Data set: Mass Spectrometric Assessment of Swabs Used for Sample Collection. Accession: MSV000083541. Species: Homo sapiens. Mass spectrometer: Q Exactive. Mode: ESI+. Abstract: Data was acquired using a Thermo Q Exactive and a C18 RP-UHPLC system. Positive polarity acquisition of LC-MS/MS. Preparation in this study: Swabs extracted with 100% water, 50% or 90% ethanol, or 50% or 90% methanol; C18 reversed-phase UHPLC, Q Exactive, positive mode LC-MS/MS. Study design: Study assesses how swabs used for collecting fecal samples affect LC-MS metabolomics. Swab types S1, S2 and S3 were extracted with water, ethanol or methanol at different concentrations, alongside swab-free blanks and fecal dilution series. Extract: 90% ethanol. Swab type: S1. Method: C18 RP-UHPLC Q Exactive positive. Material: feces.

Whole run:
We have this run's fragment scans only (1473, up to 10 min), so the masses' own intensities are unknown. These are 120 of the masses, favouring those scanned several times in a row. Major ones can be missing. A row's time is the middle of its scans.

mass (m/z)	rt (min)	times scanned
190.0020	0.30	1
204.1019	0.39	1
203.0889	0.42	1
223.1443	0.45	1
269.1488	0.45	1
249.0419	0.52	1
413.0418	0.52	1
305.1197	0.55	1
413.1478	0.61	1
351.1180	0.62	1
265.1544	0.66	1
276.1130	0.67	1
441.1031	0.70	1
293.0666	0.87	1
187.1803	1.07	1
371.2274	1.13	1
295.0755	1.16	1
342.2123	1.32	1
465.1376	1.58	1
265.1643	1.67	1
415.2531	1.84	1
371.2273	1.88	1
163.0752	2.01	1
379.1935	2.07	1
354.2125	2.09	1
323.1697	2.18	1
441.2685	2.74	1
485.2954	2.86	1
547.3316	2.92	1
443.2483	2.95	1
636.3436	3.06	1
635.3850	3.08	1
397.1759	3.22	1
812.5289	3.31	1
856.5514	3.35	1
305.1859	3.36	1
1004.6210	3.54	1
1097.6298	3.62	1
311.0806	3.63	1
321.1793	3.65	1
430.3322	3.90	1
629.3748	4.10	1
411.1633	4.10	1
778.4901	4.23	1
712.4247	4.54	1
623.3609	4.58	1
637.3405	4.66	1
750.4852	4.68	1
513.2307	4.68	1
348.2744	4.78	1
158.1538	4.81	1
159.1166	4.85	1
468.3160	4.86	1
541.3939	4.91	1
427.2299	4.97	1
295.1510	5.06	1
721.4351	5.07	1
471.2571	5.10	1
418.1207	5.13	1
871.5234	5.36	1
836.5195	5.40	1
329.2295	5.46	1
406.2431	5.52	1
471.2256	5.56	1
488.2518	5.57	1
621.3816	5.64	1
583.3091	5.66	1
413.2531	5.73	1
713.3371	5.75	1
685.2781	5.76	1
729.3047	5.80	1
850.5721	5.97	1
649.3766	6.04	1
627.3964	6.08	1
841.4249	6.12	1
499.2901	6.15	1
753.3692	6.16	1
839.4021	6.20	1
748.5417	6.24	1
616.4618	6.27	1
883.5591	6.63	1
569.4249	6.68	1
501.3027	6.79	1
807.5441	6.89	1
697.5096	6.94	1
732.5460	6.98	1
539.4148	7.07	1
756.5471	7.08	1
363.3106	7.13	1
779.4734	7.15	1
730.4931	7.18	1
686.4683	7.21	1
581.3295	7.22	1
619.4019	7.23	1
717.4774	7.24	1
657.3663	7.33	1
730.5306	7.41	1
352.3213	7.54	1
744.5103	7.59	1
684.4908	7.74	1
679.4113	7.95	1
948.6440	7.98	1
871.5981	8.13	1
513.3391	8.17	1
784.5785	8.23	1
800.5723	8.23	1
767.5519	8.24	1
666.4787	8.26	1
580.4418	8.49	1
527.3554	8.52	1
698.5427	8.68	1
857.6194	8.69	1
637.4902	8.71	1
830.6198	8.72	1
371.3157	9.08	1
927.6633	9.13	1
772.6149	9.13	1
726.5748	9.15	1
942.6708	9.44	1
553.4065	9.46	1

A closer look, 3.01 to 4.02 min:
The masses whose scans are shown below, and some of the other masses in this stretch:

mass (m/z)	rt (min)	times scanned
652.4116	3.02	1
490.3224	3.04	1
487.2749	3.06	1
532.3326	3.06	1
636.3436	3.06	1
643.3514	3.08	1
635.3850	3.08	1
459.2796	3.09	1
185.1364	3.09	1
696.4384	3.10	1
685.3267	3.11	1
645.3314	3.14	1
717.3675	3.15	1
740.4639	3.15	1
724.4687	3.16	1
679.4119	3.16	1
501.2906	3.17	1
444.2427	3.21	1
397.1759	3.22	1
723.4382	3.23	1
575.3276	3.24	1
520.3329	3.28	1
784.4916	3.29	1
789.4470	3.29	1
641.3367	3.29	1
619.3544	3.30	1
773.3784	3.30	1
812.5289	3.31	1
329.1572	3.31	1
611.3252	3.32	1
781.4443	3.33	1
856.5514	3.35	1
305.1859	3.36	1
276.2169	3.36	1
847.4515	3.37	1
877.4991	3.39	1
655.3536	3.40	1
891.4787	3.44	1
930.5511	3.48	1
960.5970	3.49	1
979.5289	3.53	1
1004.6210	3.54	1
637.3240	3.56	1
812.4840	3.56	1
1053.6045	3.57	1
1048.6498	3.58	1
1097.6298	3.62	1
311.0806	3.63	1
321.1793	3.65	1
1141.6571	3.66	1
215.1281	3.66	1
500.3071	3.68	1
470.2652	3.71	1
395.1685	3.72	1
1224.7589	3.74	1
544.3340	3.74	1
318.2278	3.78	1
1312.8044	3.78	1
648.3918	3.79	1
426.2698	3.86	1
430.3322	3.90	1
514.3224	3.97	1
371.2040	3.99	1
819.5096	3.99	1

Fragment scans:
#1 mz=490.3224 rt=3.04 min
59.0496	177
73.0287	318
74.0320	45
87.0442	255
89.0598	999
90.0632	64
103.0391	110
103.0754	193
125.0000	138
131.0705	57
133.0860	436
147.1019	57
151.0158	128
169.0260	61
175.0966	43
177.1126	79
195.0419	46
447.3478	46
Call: Fragments with one fitting formula: 147.1019 C7H15O3+, 131.0705 C6H11O3+, 103.0754 C5H11O2+, 103.0391 C4H7O3+, 89.0598 C4H9O2+, 87.0442 C4H7O2+, 73.0287 C3H5O2+, 59.0496 C3H7O+.

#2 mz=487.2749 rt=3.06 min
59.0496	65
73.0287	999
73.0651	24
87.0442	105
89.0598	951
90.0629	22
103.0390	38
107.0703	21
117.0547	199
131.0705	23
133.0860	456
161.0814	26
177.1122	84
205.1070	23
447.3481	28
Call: Ion formula probably C21H43O12+.
Candidates for C21H42O12 [M+H]+, with the chance of each:
O=COCCOCCOCCOCCOCCOCCOCCOCCOCCOCCO (in silico) 0.14
not listed 0.86
Peak assignments:
m/z 59.0496 C3H7O+
m/z 73.0287 C3H5O2+
m/z 87.0442 C4H7O2+
m/z 89.0598 C4H9O2+
m/z 117.0547 C5H9O3+

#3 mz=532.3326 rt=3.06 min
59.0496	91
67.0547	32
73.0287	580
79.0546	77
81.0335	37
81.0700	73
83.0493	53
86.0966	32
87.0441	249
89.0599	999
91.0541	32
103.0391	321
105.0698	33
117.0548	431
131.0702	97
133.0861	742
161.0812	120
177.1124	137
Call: Ion formula probably C23H50NO12+.
Candidates for C23H46O12 [M+NH4]+, with the chance of each:
CCOC(=O)CCOCCOCCOCCOCCOCCOCCOCCOCCOCCO 0.18
OCCOCCOCCOCCOCCOCCOCCOCCOCCOCCOCC1CO1 0.17
O=CCCOCCOCCOCCOCCOCCOCCOCCOCCOCCOCCO (in silico) 0.04
not listed 0.61
Peak assignments:
m/z 59.0496 C3H7O+
m/z 73.0287 C3H5O2+
m/z 79.0546 C6H7+
m/z 81.0700 C6H9+
m/z 83.0493 C5H7O+
m/z 87.0441 C4H7O2+
m/z 89.0599 C4H9O2+
m/z 103.0391 C4H7O3+
m/z 117.0548 C5H9O3+
m/z 131.0702 C6H11O3+
m/z 161.0812 C7H13O4+

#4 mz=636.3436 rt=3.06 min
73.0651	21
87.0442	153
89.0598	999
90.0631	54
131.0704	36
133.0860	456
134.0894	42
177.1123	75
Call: C26H54NO16+; most likely C26H50O16 as [M+NH4]+. No structure assigned. Likely class: Carboxylic acids and derivatives.
Candidates for C26H50O16 [M+NH4]+, with the chance of each:
O=C(COCCOCC(=O)OCCOCCOCCOCCOCCO)OCCOCCOCCOCCOCCO (in silico) 0.09
O=C(COCCOCCOCCOCCOCCO)OCCOC(=O)COCCOCCOCCOCCOCCO (in silico) 0.03
not listed 0.88
Peak assignments:
m/z 87.0442 C4H7O2+
m/z 89.0598 C4H9O2+

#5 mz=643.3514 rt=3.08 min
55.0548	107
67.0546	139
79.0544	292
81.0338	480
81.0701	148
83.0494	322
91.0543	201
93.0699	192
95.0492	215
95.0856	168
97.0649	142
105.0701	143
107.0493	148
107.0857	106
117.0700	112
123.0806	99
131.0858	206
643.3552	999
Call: Ion formula probably C27H56NaO15+. Another ion of the same compound would help confirm this.
Peak assignments:
m/z 55.0548 C4H7+
m/z 67.0546 C5H7+
m/z 79.0544 C6H7+
m/z 81.0338 C5H5O+
m/z 81.0701 C6H9+
m/z 83.0494 C5H7O+
m/z 91.0543 C7H7+
m/z 93.0699 C7H9+
m/z 95.0492 C6H7O+
m/z 95.0856 C7H11+
m/z 97.0649 C6H9O+
m/z 105.0701 C8H9+
m/z 107.0493 C7H7O+
m/z 107.0857 C8H11+
m/z 117.0700 C9H9+
m/z 123.0806 C8H11O+
m/z 131.0858 C10H11+
m/z 643.3552 C27H56NaO15+ precursor

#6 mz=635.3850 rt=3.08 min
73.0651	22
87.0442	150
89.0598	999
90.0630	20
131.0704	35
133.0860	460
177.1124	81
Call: Likely HO-PEG14-OH, OCCOCCOCCOCCOCCOCCOCCOCCOCCOCCOCCOCCOCCOCCO or a close isomer (C28H58O15, [M+H]+). Likely class: Organooxygen compounds.
Candidates for C28H58O15 [M+H]+, with the chance of each:
HO-PEG14-OH, OCCOCCOCCOCCOCCOCCOCCOCCOCCOCCOCCOCCOCCOCCO 0.42
not listed 0.58
Peak assignments:
m/z 87.0442 C4H7O2+
m/z 89.0598 C4H9O2+

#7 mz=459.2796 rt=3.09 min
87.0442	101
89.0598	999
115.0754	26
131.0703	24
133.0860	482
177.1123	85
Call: [M+H]+ of C20H42O11; best candidate, uncertain: decaethylene glycol, OCCOCCOCCOCCOCCOCCOCCOCCOCCOCCO. Likely class: Organooxygen compounds.
Candidates for C20H42O11 [M+H]+, with the chance of each:
decaethylene glycol, OCCOCCOCCOCCOCCOCCOCCOCCOCCOCCO 0.58
not listed 0.42
Peak assignments:
m/z 87.0442 C4H7O2+
m/z 89.0598 C4H9O2+

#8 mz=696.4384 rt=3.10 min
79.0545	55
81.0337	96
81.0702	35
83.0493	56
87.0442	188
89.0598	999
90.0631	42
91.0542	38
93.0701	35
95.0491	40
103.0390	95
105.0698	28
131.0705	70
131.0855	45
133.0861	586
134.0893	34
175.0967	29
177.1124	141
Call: [M+NH4]+ of C30H62O16; best candidate, uncertain: HO-PEG15-OH, OCCOCCOCCOCCOCCOCCOCCOCCOCCOCCOCCOCCOCCOCCOCCO.
Candidates for C30H62O16 [M+NH4]+, with the chance of each:
HO-PEG15-OH, OCCOCCOCCOCCOCCOCCOCCOCCOCCOCCOCCOCCOCCOCCOCCO 0.57
not listed 0.43
Peak assignments:
m/z 79.0545 C6H7+
m/z 81.0337 C5H5O+
m/z 83.0493 C5H7O+
m/z 87.0442 C4H7O2+
m/z 89.0598 C4H9O2+
m/z 103.0390 C4H7O3+
m/z 131.0705 C6H11O3+
m/z 131.0855 C10H11+

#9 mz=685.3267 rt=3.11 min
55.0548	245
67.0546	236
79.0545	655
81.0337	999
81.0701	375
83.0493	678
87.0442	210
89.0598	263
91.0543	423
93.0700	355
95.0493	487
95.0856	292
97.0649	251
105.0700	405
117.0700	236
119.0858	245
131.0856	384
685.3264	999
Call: C30H53O17+ fits the precursor's mass; [M+H]+ of C30H52O17. Structure not assigned.
Peak assignments:
m/z 55.0548 C4H7+
m/z 67.0546 C5H7+
m/z 79.0545 C6H7+
m/z 81.0337 C5H5O+
m/z 81.0701 C6H9+
m/z 83.0493 C5H7O+
m/z 87.0442 C4H7O2+
m/z 89.0598 C4H9O2+
m/z 91.0543 C7H7+
m/z 93.0700 C7H9+
m/z 95.0493 C6H7O+
m/z 95.0856 C7H11+
m/z 97.0649 C6H9O+
m/z 105.0700 C8H9+
m/z 117.0700 C9H9+
m/z 119.0858 C9H11+
m/z 131.0856 C10H11+
m/z 685.3264 C30H53O17+ precursor

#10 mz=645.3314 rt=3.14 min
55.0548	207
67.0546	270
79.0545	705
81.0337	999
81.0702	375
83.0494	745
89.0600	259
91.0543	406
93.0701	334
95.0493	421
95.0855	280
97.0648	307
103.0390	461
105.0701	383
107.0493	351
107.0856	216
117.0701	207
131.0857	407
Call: Formula candidates: C28H53O16+, score 0.68; C32H55O9P2+, score 0.22. If right, neutral C28H52O16, [M+H]+. Assuming C28H53O16+: fragment formulas: 131.0857 C10H11+, 117.0701 C9H9+, 107.0856 C8H11+, 107.0493 C7H7O+, 105.0701 C8H9+, 103.0390 C4H7O3+, 97.0648 C6H9O+, 95.0855 C7H11+, 95.0493 C6H7O+, 93.0701 C7H9+, 91.0543 C7H7+, 89.0600 C4H9O2+, 83.0494 C5H7O+, 81.0702 C6H9+, 81.0337 C5H5O+, 79.0545 C6H7+, 67.0546 C5H7+, 55.0548 C4H7+.

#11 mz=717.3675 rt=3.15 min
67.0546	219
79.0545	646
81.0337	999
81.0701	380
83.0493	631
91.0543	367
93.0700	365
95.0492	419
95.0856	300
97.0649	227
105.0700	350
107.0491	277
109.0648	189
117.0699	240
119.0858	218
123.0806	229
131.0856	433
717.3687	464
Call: Elutes with scan 8, and the two masses fit one molecule, C30H62O16, as [M+NH4]+ there and [M+K]+ here. [M+K]+ of C30H62O16; best candidate, uncertain: HO-PEG15-OH, OCCOCCOCCOCCOCCOCCOCCOCCOCCOCCOCCOCCOCCOCCOCCO. Another ion of the same compound would help confirm this.
Peak assignments:
m/z 67.0546 C5H7+
m/z 79.0545 C6H7+
m/z 81.0337 C5H5O+
m/z 81.0701 C6H9+
m/z 83.0493 C5H7O+
m/z 91.0543 C7H7+
m/z 93.0700 C7H9+
m/z 95.0492 C6H7O+
m/z 95.0856 C7H11+
m/z 97.0649 C6H9O+
m/z 105.0700 C8H9+
m/z 107.0491 C7H7O+
m/z 109.0648 C7H9O+
m/z 117.0699 C9H9+
m/z 119.0858 C9H11+
m/z 123.0806 C8H11O+
m/z 131.0856 C10H11+
m/z 717.3687 C30H62KO16+ precursor

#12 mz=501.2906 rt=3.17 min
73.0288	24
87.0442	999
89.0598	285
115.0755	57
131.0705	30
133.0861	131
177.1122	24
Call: Composition C22H45O12+; not identified further.
Peak assignments:
m/z 87.0442 C4H7O2+
m/z 89.0598 C4H9O2+
m/z 115.0755 C6H11O2+

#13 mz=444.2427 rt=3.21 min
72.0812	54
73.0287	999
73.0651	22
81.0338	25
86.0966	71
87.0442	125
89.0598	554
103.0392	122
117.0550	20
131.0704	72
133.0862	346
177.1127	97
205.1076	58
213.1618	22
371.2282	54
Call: Ion formula probably C18H38NO11+.
Peak assignments:
m/z 73.0287 C3H5O2+
m/z 87.0442 C4H7O2+
m/z 89.0598 C4H9O2+
m/z 103.0392 C4H7O3+
m/z 131.0704 C6H11O3+
m/z 205.1076 C9H17O5+
m/z 371.2282 C16H35O9+ loss of C2H3NO2

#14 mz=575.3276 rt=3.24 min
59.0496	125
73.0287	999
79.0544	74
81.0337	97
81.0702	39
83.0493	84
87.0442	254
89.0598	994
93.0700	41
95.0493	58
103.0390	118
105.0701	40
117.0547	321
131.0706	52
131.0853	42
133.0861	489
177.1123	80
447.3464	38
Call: C25H51O14+; most likely C25H50O14 as [M+H]+. No structure assigned. Likely class: Carboxylic acids and derivatives.
Candidates for C25H50O14 [M+H]+, with the chance of each:
O=COCCOCCOCCOCCOCCOCCOCCOCCOCCOCCOCCOCCO (in silico) 0.16
O=C(O)CCOCCOCCOCCOCCOCCOCCOCCOCCOCCOCCOCCO 0.06
COC(=O)COCCOCCOCCOCCOCCOCCOCCOCCOCCOCCOCCO 0.04
not listed 0.74
Peak assignments:
m/z 59.0496 C3H7O+
m/z 73.0287 C3H5O2+
m/z 79.0544 C6H7+
m/z 81.0337 C5H5O+
m/z 83.0493 C5H7O+
m/z 87.0442 C4H7O2+
m/z 89.0598 C4H9O2+
m/z 93.0700 C7H9+
m/z 95.0493 C6H7O+
m/z 103.0390 C4H7O3+
m/z 105.0701 C8H9+
m/z 117.0547 C5H9O3+
m/z 131.0706 C6H11O3+
m/z 131.0853 C10H11+

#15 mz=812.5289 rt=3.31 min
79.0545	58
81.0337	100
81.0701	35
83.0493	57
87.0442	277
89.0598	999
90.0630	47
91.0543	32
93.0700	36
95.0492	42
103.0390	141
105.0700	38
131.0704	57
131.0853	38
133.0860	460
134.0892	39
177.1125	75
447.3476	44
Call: Fragments with one fitting formula: 131.0704 C6H11O3+, 103.0390 C4H7O3+, 89.0598 C4H9O2+, 87.0442 C4H7O2+, 83.0493 C5H7O+, 81.0337 C5H5O+, 79.0545 C6H7+.

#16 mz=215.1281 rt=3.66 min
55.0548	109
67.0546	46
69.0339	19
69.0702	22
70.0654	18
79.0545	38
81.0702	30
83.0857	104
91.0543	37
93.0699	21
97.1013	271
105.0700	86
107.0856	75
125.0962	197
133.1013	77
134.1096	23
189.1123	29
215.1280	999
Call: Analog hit: Azelaic acid | O=C(O)CCCCCCCC(=O)O | [M+H]+ | delta +26.0157 | +C2H2. Formula C11H18O4, [M+H]+. Most simply C2H2 more (two carbons and a double bond), position undetermined. The formula is firmer than the structure.
Peak assignments:
m/z 55.0548 C4H7+ loss of C7H12O4
m/z 67.0546 C5H7+ loss of C6H12O4
m/z 69.0339 C4H5O+ loss of C7H14O3
m/z 69.0702 C5H9+ loss of C6H10O4
m/z 79.0545 C6H7+ loss of C5H12O4
m/z 81.0702 C6H9+ loss of C5H10O4
m/z 83.0857 C6H11+ loss of C5H8O4
m/z 91.0543 C7H7+
m/z 93.0699 C7H9+ loss of C4H10O4
m/z 97.1013 C7H13+ loss of C4H6O4
m/z 105.0700 C8H9+
m/z 107.0856 C8H11+ loss of C3H8O4
m/z 125.0962 C8H13O+ loss of C3H6O3
m/z 189.1123 C9H17O4+ loss of C2H2
m/z 215.1280 C11H19O4+ precursor

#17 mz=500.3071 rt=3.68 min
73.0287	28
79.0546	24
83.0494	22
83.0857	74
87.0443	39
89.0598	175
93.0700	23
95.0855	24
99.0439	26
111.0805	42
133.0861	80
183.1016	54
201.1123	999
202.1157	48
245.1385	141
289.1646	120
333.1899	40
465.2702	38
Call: C22H46NO11+; most likely C22H42O11 as [M+NH4]+. No structure assigned.
Peak assignments:
m/z 83.0857 C6H11+
m/z 89.0598 C4H9O2+
m/z 111.0805 C7H11O+
m/z 183.1016 C10H15O3+
m/z 201.1123 C10H17O4+
m/z 245.1385 C12H21O5+

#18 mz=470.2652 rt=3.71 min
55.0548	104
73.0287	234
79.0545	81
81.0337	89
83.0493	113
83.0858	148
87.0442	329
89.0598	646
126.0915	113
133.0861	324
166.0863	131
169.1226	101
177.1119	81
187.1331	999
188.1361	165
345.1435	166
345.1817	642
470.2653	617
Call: Fragments with one fitting formula: 169.1226 C10H17O2+, 126.0915 C7H12NO+, 89.0598 C4H9O2+, 87.0442 C4H7O2+, 83.0858 C6H11+, 83.0493 C5H7O+, 81.0337 C5H5O+, 79.0545 C6H7+, 73.0287 C3H5O2+, 55.0548 C4H7+. Formula candidates: C24H41NO6P+, score 0.31.

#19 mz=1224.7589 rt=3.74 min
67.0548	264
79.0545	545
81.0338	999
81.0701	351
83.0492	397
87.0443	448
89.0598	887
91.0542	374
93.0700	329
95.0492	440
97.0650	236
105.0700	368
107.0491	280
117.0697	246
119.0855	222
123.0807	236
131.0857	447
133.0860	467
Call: Fragments with one fitting formula: 131.0857 C10H11+, 123.0807 C8H11O+, 119.0855 C9H11+, 117.0697 C9H9+, 107.0491 C7H7O+, 105.0700 C8H9+, 97.0650 C6H9O+, 95.0492 C6H7O+, 93.0700 C7H9+, 91.0542 C7H7+, 89.0598 C4H9O2+, 87.0443 C4H7O2+, 83.0492 C5H7O+, 81.0701 C6H9+, 81.0338 C5H5O+, 79.0545 C6H7+, 67.0548 C5H7+.

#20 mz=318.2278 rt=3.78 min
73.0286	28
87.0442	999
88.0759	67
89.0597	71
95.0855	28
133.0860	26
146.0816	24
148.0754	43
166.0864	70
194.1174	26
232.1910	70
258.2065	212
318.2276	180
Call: Precursor loses C2H4O2 to 258.2065. Formula candidates: C16H32NO5+, score 0.71. If right, neutral C16H31NO5, [M+H]+. Assuming C16H32NO5+: assigned product ions: 258.2065 C14H28NO3+, 232.1910 C12H26NO3+, 166.0864 C9H12NO2+, 148.0754 C9H10NO+, 89.0597 C4H9O2+, 88.0759 C4H10NO+, 87.0442 C4H7O2+.

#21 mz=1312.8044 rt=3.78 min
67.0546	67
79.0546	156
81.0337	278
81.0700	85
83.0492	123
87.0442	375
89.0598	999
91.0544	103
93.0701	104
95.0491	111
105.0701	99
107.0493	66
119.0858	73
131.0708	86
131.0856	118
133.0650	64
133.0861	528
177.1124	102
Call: C58H122NO30+; most likely C58H118O30 as [M+NH4]+. No structure assigned. A better scan would help confirm this.
Candidates for C58H118O30 [M+NH4]+, with the chance of each:
OCCOCCOCCOCCOCCOCCOCCOCCOCCOCCOCCOCCOCCOCCOCCOCCOCCOCCOCCOCCOCCOCCOCCOCCOCCOCCOCCOCCOCCO 0.38
not listed 0.62
Peak assignments:
m/z 67.0546 C5H7+
m/z 79.0546 C6H7+
m/z 81.0337 C5H5O+
m/z 81.0700 C6H9+
m/z 83.0492 C5H7O+
m/z 87.0442 C4H7O2+
m/z 89.0598 C4H9O2+
m/z 91.0544 C7H7+
m/z 93.0701 C7H9+
m/z 95.0491 C6H7O+
m/z 105.0701 C8H9+
m/z 107.0493 C7H7O+
m/z 119.0858 C9H11+
m/z 131.0708 C6H11O3+
m/z 131.0856 C10H11+
m/z 133.0650 C9H9O+

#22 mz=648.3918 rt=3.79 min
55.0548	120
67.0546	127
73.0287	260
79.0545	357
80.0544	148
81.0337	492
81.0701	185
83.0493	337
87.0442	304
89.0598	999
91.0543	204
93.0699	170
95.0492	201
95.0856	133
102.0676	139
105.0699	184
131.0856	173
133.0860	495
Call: Fragments with one fitting formula: 131.0856 C10H11+, 105.0699 C8H9+, 95.0856 C7H11+, 95.0492 C6H7O+, 93.0699 C7H9+, 91.0543 C7H7+, 89.0598 C4H9O2+, 87.0442 C4H7O2+, 83.0493 C5H7O+, 81.0701 C6H9+, 81.0337 C5H5O+, 79.0545 C6H7+, 73.0287 C3H5O2+, 67.0546 C5H7+, 55.0548 C4H7+.

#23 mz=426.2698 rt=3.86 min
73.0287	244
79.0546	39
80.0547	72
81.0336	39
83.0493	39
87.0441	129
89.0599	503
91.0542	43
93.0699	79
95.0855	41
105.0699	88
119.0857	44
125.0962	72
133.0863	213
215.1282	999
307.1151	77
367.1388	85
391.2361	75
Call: Ion formula probably C19H40NO9+. A better scan would help confirm this.
Peak assignments:
m/z 73.0287 C3H5O2+
m/z 87.0441 C4H7O2+
m/z 89.0599 C4H9O2+
m/z 91.0542 C7H7+
m/z 93.0699 C7H9+
m/z 95.0855 C7H11+
m/z 105.0699 C8H9+
m/z 119.0857 C9H11+
m/z 125.0962 C8H13O+
m/z 215.1282 C11H19O4+

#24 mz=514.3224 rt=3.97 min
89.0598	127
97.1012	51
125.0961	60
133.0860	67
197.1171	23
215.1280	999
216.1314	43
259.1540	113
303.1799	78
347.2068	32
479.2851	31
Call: C23H48NO11+; most likely C23H44O11 as [M+NH4]+. No structure assigned.
Candidates for C23H44O11 [M+NH4]+, with the chance of each:
O=C(O)CCCCCCCC(=O)OCCOCCOCCOCCOCCOCCOCCO (in silico) 0.15
O=C(CCCCCCCC(=O)OCCOCCOCCOCCO)OCCOCCOCCO (in silico) 0.07
not listed 0.78
Peak assignments:
m/z 89.0598 C4H9O2+
m/z 97.1012 C7H13+
m/z 125.0961 C8H13O+
m/z 215.1280 C11H19O4+
m/z 259.1540 C13H23O5+

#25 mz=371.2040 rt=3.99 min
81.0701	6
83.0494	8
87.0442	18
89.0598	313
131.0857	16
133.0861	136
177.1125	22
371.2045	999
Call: Fragments with one fitting formula: 131.0857 C10H11+, 89.0598 C4H9O2+, 87.0442 C4H7O2+. Formula candidates: C17H32NaO7+, score 0.33.

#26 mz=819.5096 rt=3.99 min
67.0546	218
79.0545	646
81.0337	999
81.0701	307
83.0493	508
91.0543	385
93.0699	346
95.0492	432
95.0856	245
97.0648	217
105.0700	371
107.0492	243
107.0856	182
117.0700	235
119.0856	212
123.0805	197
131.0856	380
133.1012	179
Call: Fragments with one fitting formula: 131.0856 C10H11+, 123.0805 C8H11O+, 119.0856 C9H11+, 117.0700 C9H9+, 107.0856 C8H11+, 107.0492 C7H7O+, 105.0700 C8H9+, 97.0648 C6H9O+, 95.0856 C7H11+, 95.0492 C6H7O+, 93.0699 C7H9+, 91.0543 C7H7+, 83.0493 C5H7O+, 81.0701 C6H9+, 81.0337 C5H5O+, 79.0545 C6H7+, 67.0546 C5H7+.

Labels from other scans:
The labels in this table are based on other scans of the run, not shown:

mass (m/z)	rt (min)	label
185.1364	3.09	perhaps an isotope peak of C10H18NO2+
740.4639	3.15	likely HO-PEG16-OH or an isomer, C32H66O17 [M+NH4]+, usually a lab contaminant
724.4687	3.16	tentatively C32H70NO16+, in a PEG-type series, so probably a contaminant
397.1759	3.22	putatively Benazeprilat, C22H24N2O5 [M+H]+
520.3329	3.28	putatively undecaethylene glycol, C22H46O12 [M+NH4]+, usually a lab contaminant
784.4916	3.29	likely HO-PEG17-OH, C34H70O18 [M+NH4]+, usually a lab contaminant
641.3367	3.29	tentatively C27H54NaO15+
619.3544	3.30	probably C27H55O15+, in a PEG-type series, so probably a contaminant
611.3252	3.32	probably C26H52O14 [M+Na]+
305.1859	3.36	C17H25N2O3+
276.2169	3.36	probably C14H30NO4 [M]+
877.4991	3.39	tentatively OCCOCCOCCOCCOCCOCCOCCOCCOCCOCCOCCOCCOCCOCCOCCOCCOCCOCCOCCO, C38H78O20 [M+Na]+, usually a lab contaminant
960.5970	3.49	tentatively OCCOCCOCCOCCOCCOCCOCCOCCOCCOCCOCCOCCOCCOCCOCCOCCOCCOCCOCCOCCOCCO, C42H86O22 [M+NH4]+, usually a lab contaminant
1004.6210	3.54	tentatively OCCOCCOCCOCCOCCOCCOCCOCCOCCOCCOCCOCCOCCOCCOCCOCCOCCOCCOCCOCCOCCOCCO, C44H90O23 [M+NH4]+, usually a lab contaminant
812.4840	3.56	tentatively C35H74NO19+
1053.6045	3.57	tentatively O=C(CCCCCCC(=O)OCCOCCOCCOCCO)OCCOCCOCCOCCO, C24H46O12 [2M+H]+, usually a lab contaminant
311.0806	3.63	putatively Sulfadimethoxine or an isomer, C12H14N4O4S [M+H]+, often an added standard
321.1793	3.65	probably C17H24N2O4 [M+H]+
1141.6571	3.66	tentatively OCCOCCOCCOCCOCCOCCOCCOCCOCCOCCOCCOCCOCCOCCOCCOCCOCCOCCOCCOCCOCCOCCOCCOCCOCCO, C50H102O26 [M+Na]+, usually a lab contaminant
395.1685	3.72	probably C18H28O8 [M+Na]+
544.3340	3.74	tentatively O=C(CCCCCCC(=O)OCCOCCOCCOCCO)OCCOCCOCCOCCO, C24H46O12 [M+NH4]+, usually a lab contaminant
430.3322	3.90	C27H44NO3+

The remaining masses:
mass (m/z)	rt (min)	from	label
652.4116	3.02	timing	probably [M+NH4]+ of the molecule that gives 635.3850 (likely HO-PEG14-OH or an isomer), usually a lab contaminant
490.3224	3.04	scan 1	unlabelled
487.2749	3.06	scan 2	tentatively C21H43O12+, in a PEG-type series, so probably a contaminant
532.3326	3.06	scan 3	tentatively C23H50NO12+, in a PEG-type series, so probably a contaminant
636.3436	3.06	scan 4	probably C26H50O16 [M+NH4]+
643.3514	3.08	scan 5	tentatively C27H56NaO15+
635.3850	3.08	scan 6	likely HO-PEG14-OH or an isomer, C28H58O15 [M+H]+, usually a lab contaminant
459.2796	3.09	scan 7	tentatively decaethylene glycol, C20H42O11 [M+H]+, usually a lab contaminant
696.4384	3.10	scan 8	tentatively HO-PEG15-OH, C30H62O16 [M+NH4]+, usually a lab contaminant
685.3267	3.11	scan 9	probably C30H52O17 [M+H]+
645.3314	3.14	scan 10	unlabelled
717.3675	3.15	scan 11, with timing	probably [M+K]+ of the molecule that gives 696.4384 (tentatively HO-PEG15-OH), usually a lab contaminant
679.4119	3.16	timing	probably [M+H]+ of the molecule that gives 696.4384 (tentatively HO-PEG15-OH), usually a lab contaminant
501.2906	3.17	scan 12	C22H45O12+
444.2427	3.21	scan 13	tentatively C18H38NO11+
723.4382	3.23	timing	probably [M+H]+ of the molecule that gives 740.4639 (likely HO-PEG16-OH or an isomer), usually a lab contaminant
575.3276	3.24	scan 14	probably C25H50O14 [M+H]+, in a PEG-type series, so probably a contaminant
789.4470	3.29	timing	probably [M+Na]+ of the molecule that gives 784.4916 (likely HO-PEG17-OH), usually a lab contaminant
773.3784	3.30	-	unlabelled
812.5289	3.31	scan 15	unlabelled
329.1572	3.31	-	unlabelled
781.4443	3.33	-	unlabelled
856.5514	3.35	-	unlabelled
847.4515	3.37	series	likely a PEG-type polymer or detergent, one of a series 44.026 Da apart in neutral mass
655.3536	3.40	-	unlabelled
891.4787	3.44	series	likely a PEG-type polymer or detergent, one of a series 44.026 Da apart in neutral mass
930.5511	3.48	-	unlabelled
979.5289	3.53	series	likely a PEG-type polymer or detergent, one of a series 44.026 Da apart in neutral mass
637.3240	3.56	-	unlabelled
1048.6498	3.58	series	likely a PEG-type polymer or detergent, one of a series 44.026 Da apart in neutral mass
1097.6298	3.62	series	likely a PEG-type polymer or detergent, one of a series 44.026 Da apart in neutral mass
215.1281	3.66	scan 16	probably C11H18O4 [M+H]+
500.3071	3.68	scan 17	probably C22H42O11 [M+NH4]+
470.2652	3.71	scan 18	unlabelled
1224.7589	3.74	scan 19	unlabelled
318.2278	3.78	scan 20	unlabelled
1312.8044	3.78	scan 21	probably C58H118O30 [M+NH4]+
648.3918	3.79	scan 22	unlabelled
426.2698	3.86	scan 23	tentatively C19H40NO9+
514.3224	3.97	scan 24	probably C23H44O11 [M+NH4]+, in a PEG-type series, so probably a contaminant
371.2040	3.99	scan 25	unlabelled
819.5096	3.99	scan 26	unlabelled

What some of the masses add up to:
- At 3.08 min, 2 masses probably come from one molecule, likely HO-PEG14-OH or an isomer (C28H58O15), usually a lab contaminant: 635.3850 [M+H]+ and 652.4116 [M+NH4]+.
- At 3.10 min, 3 masses probably come from one molecule, tentatively HO-PEG15-OH (C30H62O16), usually a lab contaminant: 696.4384 [M+NH4]+, 679.4119 [M+H]+ and 717.3675 [M+K]+.
- At 3.15 min, 2 masses probably come from one molecule, likely HO-PEG16-OH or an isomer (C32H66O17), usually a lab contaminant: 740.4639 [M+NH4]+ and 723.4382 [M+H]+.
- At 3.29 min, 2 masses probably come from one molecule, likely HO-PEG17-OH (C34H70O18), usually a lab contaminant: 784.4916 [M+NH4]+ and 789.4470 [M+Na]+.